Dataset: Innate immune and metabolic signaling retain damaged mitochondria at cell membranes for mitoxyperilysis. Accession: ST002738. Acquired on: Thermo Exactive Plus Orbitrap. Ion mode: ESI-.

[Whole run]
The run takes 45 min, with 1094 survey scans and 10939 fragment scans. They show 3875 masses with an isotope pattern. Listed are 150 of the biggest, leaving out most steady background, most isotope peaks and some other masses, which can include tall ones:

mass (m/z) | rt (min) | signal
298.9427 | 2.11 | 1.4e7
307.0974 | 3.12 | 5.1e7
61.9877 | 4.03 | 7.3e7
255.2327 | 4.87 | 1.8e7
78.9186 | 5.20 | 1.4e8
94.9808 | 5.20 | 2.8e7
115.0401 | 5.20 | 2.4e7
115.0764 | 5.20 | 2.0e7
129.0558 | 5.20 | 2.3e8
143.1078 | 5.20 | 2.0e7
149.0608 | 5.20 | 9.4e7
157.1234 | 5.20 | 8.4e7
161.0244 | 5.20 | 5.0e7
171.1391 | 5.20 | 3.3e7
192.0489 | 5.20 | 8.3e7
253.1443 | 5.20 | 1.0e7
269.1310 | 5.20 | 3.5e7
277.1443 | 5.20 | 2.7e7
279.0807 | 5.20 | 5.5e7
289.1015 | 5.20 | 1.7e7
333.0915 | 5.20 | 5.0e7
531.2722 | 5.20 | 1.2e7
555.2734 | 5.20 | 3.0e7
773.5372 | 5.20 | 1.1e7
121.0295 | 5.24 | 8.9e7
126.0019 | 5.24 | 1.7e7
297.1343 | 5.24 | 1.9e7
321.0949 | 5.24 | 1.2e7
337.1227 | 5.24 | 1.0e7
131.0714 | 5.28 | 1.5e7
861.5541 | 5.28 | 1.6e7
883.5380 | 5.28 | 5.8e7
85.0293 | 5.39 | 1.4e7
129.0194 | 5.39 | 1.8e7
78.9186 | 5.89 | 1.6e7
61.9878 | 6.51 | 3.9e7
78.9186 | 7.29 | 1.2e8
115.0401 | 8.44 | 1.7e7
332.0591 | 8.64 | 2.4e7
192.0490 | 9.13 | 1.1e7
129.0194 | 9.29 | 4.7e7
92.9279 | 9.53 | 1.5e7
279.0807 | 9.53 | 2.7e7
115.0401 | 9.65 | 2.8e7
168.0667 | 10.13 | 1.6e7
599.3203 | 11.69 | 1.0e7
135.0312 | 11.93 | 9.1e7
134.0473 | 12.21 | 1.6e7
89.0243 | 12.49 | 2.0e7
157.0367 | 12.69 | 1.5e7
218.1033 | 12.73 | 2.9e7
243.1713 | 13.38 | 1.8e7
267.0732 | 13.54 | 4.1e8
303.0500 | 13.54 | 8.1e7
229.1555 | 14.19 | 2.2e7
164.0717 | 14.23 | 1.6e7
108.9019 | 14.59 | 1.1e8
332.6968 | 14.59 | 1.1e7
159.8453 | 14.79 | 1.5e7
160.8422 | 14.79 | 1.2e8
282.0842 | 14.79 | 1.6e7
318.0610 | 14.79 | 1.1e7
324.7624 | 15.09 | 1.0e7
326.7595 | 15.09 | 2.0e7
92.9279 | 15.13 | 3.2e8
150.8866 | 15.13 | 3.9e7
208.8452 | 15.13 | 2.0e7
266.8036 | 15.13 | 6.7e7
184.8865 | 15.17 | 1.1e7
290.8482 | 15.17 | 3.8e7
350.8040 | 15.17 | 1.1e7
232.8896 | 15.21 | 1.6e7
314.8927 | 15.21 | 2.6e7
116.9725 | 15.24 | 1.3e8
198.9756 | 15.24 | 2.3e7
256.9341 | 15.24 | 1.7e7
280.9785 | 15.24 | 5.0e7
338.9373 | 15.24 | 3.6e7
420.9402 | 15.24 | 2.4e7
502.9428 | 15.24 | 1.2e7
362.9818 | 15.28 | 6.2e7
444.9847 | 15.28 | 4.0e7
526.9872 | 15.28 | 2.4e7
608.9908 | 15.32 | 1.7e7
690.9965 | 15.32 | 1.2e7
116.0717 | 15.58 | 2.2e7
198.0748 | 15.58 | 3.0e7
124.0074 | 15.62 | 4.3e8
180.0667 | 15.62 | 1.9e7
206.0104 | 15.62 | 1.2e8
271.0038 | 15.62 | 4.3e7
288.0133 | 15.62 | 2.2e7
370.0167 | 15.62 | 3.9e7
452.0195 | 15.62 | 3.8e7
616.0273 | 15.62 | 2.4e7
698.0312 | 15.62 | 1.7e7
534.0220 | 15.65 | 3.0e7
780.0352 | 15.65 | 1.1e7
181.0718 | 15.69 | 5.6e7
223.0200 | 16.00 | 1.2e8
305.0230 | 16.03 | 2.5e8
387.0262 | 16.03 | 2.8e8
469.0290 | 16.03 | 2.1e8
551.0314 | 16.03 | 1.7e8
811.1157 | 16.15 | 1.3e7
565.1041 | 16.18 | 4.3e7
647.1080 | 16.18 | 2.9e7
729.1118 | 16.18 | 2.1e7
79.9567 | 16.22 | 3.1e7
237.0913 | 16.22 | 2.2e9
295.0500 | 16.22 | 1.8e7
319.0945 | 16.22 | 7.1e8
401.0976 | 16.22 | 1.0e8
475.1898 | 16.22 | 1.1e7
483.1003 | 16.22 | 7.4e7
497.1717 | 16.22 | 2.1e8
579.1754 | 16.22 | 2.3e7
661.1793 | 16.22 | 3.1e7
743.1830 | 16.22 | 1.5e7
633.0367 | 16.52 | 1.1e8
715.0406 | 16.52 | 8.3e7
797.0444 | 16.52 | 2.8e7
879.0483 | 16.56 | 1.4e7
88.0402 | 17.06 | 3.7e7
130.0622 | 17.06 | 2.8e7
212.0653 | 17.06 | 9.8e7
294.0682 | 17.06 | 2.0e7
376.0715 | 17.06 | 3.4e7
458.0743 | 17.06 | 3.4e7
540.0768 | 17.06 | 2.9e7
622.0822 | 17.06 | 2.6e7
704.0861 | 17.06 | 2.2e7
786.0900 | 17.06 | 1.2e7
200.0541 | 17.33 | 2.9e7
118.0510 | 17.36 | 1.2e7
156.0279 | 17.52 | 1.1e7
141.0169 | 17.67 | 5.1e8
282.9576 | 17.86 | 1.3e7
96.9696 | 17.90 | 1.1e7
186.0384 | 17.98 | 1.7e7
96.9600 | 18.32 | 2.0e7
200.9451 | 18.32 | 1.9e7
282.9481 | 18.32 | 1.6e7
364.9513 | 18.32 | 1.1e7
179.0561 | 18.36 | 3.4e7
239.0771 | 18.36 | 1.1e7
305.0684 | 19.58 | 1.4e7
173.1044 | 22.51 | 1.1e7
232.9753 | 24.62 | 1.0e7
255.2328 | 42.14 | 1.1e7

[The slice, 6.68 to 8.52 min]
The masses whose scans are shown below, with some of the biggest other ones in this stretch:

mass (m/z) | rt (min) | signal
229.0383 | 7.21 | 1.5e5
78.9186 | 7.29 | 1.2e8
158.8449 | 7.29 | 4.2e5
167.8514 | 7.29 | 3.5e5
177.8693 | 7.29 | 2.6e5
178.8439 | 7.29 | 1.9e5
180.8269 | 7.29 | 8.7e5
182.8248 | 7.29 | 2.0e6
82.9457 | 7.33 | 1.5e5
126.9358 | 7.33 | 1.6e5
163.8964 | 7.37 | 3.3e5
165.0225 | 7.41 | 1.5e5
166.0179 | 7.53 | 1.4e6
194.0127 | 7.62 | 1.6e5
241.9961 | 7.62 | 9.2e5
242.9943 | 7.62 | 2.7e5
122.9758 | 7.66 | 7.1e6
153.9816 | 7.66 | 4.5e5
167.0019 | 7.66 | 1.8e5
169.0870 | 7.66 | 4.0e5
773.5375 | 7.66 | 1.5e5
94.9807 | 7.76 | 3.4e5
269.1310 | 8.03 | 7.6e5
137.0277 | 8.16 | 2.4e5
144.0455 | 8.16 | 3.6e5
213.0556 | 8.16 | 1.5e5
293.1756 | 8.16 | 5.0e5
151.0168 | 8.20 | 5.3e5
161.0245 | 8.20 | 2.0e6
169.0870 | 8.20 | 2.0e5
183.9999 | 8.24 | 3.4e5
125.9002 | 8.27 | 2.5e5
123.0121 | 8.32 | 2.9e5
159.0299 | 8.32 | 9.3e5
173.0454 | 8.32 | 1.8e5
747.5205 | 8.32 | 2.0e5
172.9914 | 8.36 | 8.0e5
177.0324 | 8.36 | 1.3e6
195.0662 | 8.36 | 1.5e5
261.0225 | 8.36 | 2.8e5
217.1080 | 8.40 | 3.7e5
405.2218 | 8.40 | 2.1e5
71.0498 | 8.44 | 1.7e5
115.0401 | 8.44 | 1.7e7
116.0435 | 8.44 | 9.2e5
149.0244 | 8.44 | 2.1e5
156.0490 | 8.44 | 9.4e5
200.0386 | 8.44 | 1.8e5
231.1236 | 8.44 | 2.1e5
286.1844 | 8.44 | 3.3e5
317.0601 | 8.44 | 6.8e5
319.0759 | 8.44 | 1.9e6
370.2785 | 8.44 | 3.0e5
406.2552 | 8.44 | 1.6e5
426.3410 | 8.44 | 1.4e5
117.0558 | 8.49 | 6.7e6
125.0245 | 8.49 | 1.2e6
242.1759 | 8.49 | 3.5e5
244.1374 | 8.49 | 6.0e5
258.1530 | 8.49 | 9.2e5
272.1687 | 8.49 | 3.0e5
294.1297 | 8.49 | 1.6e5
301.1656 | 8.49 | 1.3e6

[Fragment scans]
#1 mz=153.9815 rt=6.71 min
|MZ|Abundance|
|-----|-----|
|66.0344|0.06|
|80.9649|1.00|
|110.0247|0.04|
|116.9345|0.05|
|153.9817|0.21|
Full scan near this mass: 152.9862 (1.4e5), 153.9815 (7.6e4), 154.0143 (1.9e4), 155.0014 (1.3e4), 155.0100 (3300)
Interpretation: [M-H]- of C2H5NO5S, probably 2-nitroethanesulfonic acid, O=[N+]([O-])CCS(=O)(=O)O. Confidence 0.74. Likely class: Organic sulfonic acids and derivatives. This scan alone may not settle the call.
Fragment ions: m/z 80.9649 HO3S- (loss of C2H3NO2); m/z 153.9817 precursor
Possible structures for C2H5NO5S [M-H]- (probability): 0.74 2-nitroethanesulfonic acid, O=[N+]([O-])CCS(=O)(=O)O; 0.26 other

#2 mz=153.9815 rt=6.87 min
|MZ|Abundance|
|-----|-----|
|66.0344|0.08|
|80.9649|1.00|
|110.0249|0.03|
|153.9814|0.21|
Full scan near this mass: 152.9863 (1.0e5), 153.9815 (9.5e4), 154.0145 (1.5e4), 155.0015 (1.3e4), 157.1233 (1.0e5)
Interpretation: [M-H]- of C2H5NO5S, probably 2-nitroethanesulfonic acid, O=[N+]([O-])CCS(=O)(=O)O. Confidence 0.78.
Fragment ions: m/z 80.9649 HO3S- (loss of C2H3NO2); m/z 153.9814 precursor
Possible structures for C2H5NO5S [M-H]- (probability): 0.78 2-nitroethanesulfonic acid, O=[N+]([O-])CCS(=O)(=O)O; 0.22 other

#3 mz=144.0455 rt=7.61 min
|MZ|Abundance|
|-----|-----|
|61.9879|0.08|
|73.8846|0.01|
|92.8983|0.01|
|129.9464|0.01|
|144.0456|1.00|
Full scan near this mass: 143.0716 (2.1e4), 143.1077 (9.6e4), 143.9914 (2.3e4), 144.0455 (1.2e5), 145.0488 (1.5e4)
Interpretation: Composition C9H6NO-; not identified further.

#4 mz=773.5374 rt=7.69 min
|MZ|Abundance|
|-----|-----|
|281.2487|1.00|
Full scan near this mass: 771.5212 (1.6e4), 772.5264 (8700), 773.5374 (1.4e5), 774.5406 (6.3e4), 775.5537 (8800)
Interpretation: Likely formula C42H79O10P ([M-H]-, ion C42H78O10P-). Confidence 0.93.
Fragment ions: m/z 281.2487 C18H33O2-

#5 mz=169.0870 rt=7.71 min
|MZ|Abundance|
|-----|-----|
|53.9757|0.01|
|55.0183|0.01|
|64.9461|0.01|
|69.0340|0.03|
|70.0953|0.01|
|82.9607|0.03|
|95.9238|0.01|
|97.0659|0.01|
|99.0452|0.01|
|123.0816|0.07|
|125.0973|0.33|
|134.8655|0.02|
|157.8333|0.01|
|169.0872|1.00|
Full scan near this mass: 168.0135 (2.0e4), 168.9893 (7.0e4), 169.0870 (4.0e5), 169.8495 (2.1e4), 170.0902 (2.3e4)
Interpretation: The ion is best explained as C9H13O3-.
Fragment ions: m/z 55.0183 C3H3O-; m/z 69.0340 C4H5O-; m/z 99.0452 C5H7O2- (loss of C4H6O); m/z 123.0816 C8H11O- (loss of CH2O2); m/z 125.0973 C8H13O- (loss of CO2); m/z 169.0872 precursor

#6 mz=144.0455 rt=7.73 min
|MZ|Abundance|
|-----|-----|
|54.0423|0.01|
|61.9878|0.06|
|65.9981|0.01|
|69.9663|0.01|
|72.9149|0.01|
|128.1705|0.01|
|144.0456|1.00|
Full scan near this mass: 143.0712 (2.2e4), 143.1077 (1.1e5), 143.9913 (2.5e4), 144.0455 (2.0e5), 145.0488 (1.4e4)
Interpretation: Best ion formula, uncertain: C9H6NO-.

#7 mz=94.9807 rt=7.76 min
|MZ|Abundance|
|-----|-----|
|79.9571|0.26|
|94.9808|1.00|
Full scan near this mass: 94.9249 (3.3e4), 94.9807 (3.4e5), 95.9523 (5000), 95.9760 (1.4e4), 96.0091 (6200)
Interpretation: [M-H]- of CH4O3S; a weak lead is Methanesulfonic acid, CS(=O)(=O)O or something close to it. Confidence 0.51.
Possible structures for CH4O3S [M-H]- (probability): 0.48 Methanesulfonic acid, CS(=O)(=O)O; 0.52 other

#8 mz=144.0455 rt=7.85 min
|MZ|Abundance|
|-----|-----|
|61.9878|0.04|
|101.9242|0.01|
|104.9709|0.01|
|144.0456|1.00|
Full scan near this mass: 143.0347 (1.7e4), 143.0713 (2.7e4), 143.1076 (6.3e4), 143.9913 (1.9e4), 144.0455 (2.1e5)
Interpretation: Best ion formula, uncertain: C9H6NO-.

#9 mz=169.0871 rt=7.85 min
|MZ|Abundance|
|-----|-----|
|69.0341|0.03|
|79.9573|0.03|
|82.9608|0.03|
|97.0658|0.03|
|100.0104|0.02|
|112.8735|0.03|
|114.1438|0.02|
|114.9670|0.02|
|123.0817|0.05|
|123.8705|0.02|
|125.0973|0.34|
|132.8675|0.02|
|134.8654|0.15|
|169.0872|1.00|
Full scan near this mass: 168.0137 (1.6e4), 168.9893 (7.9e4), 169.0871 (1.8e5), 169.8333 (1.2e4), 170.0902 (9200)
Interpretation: Best ion formula, uncertain: C9H13O3-. This spectrum alone may not be enough to confirm it. Confidence 0.82.
Fragment ions: m/z 69.0341 C4H5O-; m/z 97.0658 C6H9O- (loss of C3H4O2); m/z 123.0817 C8H11O- (loss of CH2O2); m/z 125.0973 C8H13O- (loss of CO2); m/z 169.0872 precursor

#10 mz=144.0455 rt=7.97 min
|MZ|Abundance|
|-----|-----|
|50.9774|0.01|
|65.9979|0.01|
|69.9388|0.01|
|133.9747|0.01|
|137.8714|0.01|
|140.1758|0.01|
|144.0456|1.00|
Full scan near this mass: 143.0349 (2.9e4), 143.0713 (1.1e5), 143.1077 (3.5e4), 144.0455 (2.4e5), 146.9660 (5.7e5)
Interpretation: Likely formula C9H7NO ([M-H]-, ion C9H6NO-).

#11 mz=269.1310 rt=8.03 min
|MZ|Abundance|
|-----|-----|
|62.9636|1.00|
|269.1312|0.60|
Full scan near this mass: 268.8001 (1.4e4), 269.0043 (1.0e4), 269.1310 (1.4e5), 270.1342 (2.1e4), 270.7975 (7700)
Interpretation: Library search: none. Formula candidates: C14H22O3P-, score 0.83. If right, neutral C14H23O3P, [M-H]-.

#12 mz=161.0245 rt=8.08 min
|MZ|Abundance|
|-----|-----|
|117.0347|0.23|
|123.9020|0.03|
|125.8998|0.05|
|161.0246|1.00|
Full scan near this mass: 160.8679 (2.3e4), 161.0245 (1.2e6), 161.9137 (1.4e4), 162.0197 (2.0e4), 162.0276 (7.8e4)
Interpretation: Tentatively 4-Hydroxycoumarin, O=c1cc(O)c2ccccc2o1 (C9H6O3, [M-H]-). Confidence 0.53.
Fragment ions: m/z 117.0347 C8H5O- (loss of CO2); m/z 161.0246 precursor
Possible structures for C9H6O3 [M-H]- (probability): 0.53 4-Hydroxycoumarin, O=c1cc(O)c2ccccc2o1; 0.47 other

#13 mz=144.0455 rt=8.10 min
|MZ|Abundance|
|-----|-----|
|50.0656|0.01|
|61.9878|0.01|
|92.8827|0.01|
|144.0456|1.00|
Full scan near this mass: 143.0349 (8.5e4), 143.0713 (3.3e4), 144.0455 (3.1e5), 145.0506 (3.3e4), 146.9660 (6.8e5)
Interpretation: Composition C9H6NO-; not identified further.

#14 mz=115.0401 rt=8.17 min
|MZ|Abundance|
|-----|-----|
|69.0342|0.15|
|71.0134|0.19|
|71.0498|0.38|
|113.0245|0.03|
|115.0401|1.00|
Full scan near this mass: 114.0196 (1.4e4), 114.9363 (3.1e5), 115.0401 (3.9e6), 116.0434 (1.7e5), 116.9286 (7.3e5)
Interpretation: Composition C5H7O3-; not identified further. Confidence 1.00.
Fragment ions: m/z 69.0342 C4H5O- (loss of CH2O2); m/z 71.0134 C3H3O2- (loss of C2H4O); m/z 71.0498 C4H7O- (loss of CO2); m/z 115.0401 precursor

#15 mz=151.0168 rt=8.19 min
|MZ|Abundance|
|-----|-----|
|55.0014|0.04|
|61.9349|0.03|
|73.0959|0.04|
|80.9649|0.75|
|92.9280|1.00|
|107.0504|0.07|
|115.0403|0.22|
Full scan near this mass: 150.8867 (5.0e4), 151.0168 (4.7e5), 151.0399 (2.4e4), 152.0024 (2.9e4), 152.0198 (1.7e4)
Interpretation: Reads as inorganic or metal-containing ion. Confidence 0.80.

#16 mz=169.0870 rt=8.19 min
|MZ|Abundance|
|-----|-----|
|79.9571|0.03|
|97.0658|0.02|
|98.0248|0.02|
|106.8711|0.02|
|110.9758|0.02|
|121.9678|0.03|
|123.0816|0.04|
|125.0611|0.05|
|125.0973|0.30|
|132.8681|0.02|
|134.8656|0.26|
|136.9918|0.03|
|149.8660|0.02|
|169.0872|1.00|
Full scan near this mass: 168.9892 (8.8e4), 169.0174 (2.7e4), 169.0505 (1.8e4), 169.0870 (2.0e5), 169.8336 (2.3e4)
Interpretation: Best ion formula, uncertain: C9H13O3-. This spectrum alone may not be enough to confirm it. Confidence 0.84.
Fragment ions: m/z 97.0658 C6H9O- (loss of C3H4O2); m/z 123.0816 C8H11O- (loss of CH2O2); m/z 125.0611 C7H9O2- (loss of C2H4O); m/z 125.0973 C8H13O- (loss of CO2); m/z 169.0872 precursor

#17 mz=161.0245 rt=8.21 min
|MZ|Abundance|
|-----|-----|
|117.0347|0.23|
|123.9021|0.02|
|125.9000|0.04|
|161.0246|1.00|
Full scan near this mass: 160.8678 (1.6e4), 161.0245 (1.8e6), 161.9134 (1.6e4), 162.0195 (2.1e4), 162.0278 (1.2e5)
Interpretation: Tentatively 4-Hydroxycoumarin, O=c1cc(O)c2ccccc2o1 (C9H6O3, [M-H]-). Confidence 0.53. Likely class: Coumarins and derivatives.
Fragment ions: m/z 117.0347 C8H5O- (loss of CO2); m/z 161.0246 precursor
Possible structures for C9H6O3 [M-H]- (probability): 0.53 4-Hydroxycoumarin, O=c1cc(O)c2ccccc2o1; 0.47 other

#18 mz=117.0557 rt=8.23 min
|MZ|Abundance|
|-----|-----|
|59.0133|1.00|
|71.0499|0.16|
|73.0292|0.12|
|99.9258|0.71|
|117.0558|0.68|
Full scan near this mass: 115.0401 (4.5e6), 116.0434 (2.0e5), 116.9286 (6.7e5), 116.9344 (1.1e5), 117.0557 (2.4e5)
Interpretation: Composition C5H9O3-; not identified further. Confidence 0.99.
Fragment ions: m/z 59.0133 C2H3O2- (loss of C3H6O); m/z 71.0499 C4H7O- (loss of CH2O2); m/z 73.0292 C3H5O2- (loss of C2H4O); m/z 117.0558 precursor

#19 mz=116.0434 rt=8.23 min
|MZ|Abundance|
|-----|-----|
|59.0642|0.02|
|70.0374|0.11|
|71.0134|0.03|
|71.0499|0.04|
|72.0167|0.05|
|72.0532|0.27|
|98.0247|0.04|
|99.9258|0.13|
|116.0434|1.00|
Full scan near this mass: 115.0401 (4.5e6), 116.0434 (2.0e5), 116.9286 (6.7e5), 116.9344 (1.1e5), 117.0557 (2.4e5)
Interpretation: Composition C5H7O3-; not identified further. The selected precursor is its M+1 isotope peak.

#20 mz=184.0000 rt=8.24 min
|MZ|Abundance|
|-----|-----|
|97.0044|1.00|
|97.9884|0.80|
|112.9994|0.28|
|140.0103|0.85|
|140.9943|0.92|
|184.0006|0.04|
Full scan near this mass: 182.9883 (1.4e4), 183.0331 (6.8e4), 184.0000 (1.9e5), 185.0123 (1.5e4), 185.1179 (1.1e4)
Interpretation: Likely formula C5H3N3O5 ([M-H]-, ion C5H2N3O5-). Confidence 0.98.
Fragment ions: m/z 97.0044 C3HN2O2- (loss of C2HNO3); m/z 97.9884 C3NO3- (loss of C2H2N2O2); m/z 112.9994 C3HN2O3- (loss of C2HNO2); m/z 140.0103 C4H2N3O3- (loss of CO2); m/z 140.9943 C4HN2O4- (loss of HNCO); m/z 184.0006 precursor
Possible structures for C5H3N3O5 [M-H]- (probability): 0.07 O=C=NC1(O)C(=O)NC(=O)NC1=O (in silico); 0.03 O=C1NC(=O)C2(N1)OC(=O)NC2=O (in silico); 0.90 other

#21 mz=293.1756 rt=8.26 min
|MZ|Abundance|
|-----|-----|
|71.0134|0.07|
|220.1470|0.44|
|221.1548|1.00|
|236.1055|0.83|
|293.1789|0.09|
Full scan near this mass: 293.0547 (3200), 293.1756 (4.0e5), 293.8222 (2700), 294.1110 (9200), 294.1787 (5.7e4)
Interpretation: Likely formula C17H26O4 ([M-H]-, ion C17H25O4-). Confidence 0.99.
Fragment ions: m/z 71.0134 C3H3O2-; m/z 220.1470 C14H20O2-•; m/z 221.1548 C14H21O2- (loss of C3H4O2); m/z 236.1055 C13H16O4-•; m/z 293.1789 precursor
Possible structures for C17H26O4 [M-H]- (probability): 0.37 CC(C)(C)C1=CC(O)(CCC(=O)O)C=C(C(C)(C)C)C1=O; 0.04 CCOC(=O)C1=CC(O)(C(C)(C)C)C(=O)C(C(C)(C)C)=C1; 0.04 (3,5-ditert-butyl-4-hydroxyphenyl) 3-hydroxypropanoate, CC(C)(C)c1cc(OC(=O)CCO)cc(C(C)(C)C)c1O; 0.55 other

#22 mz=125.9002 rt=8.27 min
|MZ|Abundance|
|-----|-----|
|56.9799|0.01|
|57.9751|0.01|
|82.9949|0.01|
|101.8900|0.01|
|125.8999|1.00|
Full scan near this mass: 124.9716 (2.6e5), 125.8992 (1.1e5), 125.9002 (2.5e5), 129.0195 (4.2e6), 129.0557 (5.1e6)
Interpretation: Reads as inorganic or metal-containing ion. Confidence 0.65.

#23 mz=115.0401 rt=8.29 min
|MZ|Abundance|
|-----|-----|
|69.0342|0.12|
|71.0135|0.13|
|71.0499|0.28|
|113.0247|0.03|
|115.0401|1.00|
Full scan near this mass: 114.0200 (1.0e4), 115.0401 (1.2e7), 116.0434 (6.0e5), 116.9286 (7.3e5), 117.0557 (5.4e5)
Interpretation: Composition C5H7O3-; not identified further. Confidence 1.00.
Fragment ions: m/z 69.0342 C4H5O- (loss of CH2O2); m/z 71.0135 C3H3O2- (loss of C2H4O); m/z 71.0499 C4H7O- (loss of CO2); m/z 115.0401 precursor

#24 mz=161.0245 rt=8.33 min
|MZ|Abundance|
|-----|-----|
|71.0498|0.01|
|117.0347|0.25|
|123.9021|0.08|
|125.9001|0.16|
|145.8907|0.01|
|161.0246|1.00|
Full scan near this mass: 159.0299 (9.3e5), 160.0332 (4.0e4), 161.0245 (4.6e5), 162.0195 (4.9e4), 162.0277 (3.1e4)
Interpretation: Tentatively 4-Hydroxycoumarin, O=c1cc(O)c2ccccc2o1 (C9H6O3, [M-H]-). Confidence 0.53.
Fragment ions: m/z 117.0347 C8H5O- (loss of CO2); m/z 161.0246 precursor
Possible structures for C9H6O3 [M-H]- (probability): 0.53 4-Hydroxycoumarin, O=c1cc(O)c2ccccc2o1; 0.47 other

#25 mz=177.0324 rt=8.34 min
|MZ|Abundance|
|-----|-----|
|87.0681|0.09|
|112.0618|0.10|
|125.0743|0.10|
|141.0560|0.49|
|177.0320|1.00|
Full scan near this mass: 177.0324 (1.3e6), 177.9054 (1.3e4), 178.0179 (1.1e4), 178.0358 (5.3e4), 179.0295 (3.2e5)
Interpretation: Best ion formula, uncertain: C7H10ClO3-. Confidence 0.59.
Fragment ions: m/z 141.0560 C7H9O3- (loss of HCl); m/z 177.0320 precursor

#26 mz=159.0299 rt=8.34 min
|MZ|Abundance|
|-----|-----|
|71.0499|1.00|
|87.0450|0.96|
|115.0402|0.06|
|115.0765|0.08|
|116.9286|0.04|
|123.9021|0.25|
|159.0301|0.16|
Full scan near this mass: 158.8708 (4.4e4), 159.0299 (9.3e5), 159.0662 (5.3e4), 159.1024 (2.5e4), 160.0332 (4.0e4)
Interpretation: Composition C6H7O5-; not identified further. Confidence 0.97.
Fragment ions: m/z 71.0499 C4H7O- (loss of C2O4); m/z 87.0450 C4H7O2- (loss of C2O3); m/z 115.0402 C5H7O3- (loss of CO2); m/z 159.0301 precursor
Possible structures for C6H8O5 [M-H]- (probability): 0.22 2-Methyl-4-oxopentanedioic acid, CC(CC(=O)C(=O)O)C(=O)O; 0.06 3-methyl-2-oxopentanedioic acid, CC(CC(=O)O)C(=O)C(=O)O; 0.72 other

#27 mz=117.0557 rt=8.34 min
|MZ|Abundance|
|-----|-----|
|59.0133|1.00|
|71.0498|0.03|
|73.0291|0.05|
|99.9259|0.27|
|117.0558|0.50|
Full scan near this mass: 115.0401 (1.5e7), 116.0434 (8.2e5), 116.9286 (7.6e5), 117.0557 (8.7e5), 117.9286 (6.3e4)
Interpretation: Composition C5H9O3-; not identified further. Confidence 1.00.
Fragment ions: m/z 59.0133 C2H3O2- (loss of C3H6O); m/z 73.0291 C3H5O2- (loss of C2H4O); m/z 117.0558 precursor

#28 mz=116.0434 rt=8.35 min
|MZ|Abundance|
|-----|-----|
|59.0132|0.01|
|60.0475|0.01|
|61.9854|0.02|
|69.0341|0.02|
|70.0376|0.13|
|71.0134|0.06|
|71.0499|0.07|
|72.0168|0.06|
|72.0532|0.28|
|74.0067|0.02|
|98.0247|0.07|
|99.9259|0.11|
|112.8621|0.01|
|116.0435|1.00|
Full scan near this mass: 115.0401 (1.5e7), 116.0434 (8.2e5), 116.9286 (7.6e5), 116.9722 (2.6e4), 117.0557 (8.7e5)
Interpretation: Composition C5H7O3-; not identified further. The selected precursor is its M+1 isotope peak.

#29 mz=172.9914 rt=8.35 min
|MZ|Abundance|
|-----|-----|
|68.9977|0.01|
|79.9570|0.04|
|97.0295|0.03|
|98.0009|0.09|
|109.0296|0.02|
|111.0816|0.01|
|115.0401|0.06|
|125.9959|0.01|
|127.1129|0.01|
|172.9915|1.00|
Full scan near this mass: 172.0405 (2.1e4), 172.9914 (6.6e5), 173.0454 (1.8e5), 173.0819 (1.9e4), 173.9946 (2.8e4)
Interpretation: Tentatively O-phenolsulfonic acid, O=S(=O)(O)c1ccccc1O (C6H6O4S, [M-H]-). Confidence 0.64. Likely class: Benzene and substituted derivatives.
Fragment ions: m/z 68.9977 C3HO2-; m/z 97.0295 C5H5O2- (loss of CO2S); m/z 98.0009 C4H2O3-•; m/z 109.0296 C6H5O2- (loss of O2S); m/z 172.9915 precursor
Possible structures for C6H6O4S [M-H]- (probability): 0.64 O-phenolsulfonic acid, O=S(=O)(O)c1ccccc1O; 0.10 Phenolsulfonic acid, O=S(=O)(O)c1ccc(O)cc1; 0.09 m-Phenolsulfonic acid, O=S(=O)(O)c1cccc(O)c1; 0.17 other

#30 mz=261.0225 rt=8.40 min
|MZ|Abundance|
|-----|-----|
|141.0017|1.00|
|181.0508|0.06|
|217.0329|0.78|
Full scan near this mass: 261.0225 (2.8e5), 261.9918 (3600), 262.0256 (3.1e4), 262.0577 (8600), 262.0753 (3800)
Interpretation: Likely formula C13H10O4S ([M-H]-, ion C13H9O4S-). Confidence 0.98.
Fragment ions: m/z 141.0017 C6H5O2S-; m/z 217.0329 C12H9O2S- (loss of CO2)
Possible structures for C13H10O4S [M-H]- (probability): 0.21 4-(benzenesulfonyl)benzoic acid, O=C(O)c1ccc(S(=O)(=O)c2ccccc2)cc1; 0.10 3-(benzenesulfonyl)benzoic acid, O=C(O)c1cccc(S(=O)(=O)c2ccccc2)c1; 0.69 other

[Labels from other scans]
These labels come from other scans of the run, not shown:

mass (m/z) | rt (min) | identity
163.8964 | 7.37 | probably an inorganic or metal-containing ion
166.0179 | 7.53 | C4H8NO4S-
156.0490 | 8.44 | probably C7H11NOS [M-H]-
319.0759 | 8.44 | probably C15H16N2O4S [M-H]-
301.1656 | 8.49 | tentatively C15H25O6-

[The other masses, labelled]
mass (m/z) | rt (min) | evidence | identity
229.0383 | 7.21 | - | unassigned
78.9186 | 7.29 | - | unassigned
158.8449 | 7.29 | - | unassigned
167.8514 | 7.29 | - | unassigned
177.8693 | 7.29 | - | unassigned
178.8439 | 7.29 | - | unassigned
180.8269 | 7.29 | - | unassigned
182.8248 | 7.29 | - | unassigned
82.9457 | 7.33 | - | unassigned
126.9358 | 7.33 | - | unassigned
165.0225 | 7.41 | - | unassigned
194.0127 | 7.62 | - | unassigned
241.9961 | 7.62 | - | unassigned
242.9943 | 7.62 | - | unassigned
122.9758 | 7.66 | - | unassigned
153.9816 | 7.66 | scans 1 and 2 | likely 2-nitroethanesulfonic acid, C2H5NO5S [M-H]-
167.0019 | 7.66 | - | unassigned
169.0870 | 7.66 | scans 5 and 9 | C9H13O3-
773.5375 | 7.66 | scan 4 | probably C42H79O10P [M-H]-
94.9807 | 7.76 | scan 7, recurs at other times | tentatively Methanesulfonic acid or an isomer, CH4O3S [M-H]-, usually a lab contaminant (perhaps background, or a peak's tail)
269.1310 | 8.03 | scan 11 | unassigned
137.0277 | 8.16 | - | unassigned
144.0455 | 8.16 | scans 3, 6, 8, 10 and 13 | probably C9H7NO [M-H]-
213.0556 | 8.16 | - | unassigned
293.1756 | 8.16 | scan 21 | probably C17H26O4 [M-H]-
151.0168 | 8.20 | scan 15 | probably an inorganic or metal-containing ion
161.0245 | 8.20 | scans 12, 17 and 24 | tentatively 4-Hydroxycoumarin, C9H6O3 [M-H]-
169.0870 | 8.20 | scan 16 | tentatively C9H13O3-
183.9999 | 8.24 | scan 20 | probably C5H3N3O5 [M-H]-
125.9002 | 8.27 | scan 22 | probably an inorganic or metal-containing ion
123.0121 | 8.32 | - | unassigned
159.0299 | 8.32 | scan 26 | C6H7O5-
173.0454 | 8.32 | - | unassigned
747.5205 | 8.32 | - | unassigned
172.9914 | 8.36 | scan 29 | tentatively O-phenolsulfonic acid, C6H6O4S [M-H]-
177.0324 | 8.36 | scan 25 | tentatively C7H10ClO3-
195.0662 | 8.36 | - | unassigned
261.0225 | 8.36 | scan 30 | probably C13H10O4S [M-H]-
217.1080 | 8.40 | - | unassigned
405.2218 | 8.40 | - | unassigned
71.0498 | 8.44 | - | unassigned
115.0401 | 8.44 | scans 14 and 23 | C5H7O3-
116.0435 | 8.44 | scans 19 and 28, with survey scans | probably an isotope peak of 115.0401
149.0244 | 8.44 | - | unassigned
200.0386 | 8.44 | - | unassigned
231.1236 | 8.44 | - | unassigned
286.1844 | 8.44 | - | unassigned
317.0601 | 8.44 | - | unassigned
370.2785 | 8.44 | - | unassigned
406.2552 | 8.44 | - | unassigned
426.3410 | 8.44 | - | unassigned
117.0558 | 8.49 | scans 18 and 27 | C5H9O3-
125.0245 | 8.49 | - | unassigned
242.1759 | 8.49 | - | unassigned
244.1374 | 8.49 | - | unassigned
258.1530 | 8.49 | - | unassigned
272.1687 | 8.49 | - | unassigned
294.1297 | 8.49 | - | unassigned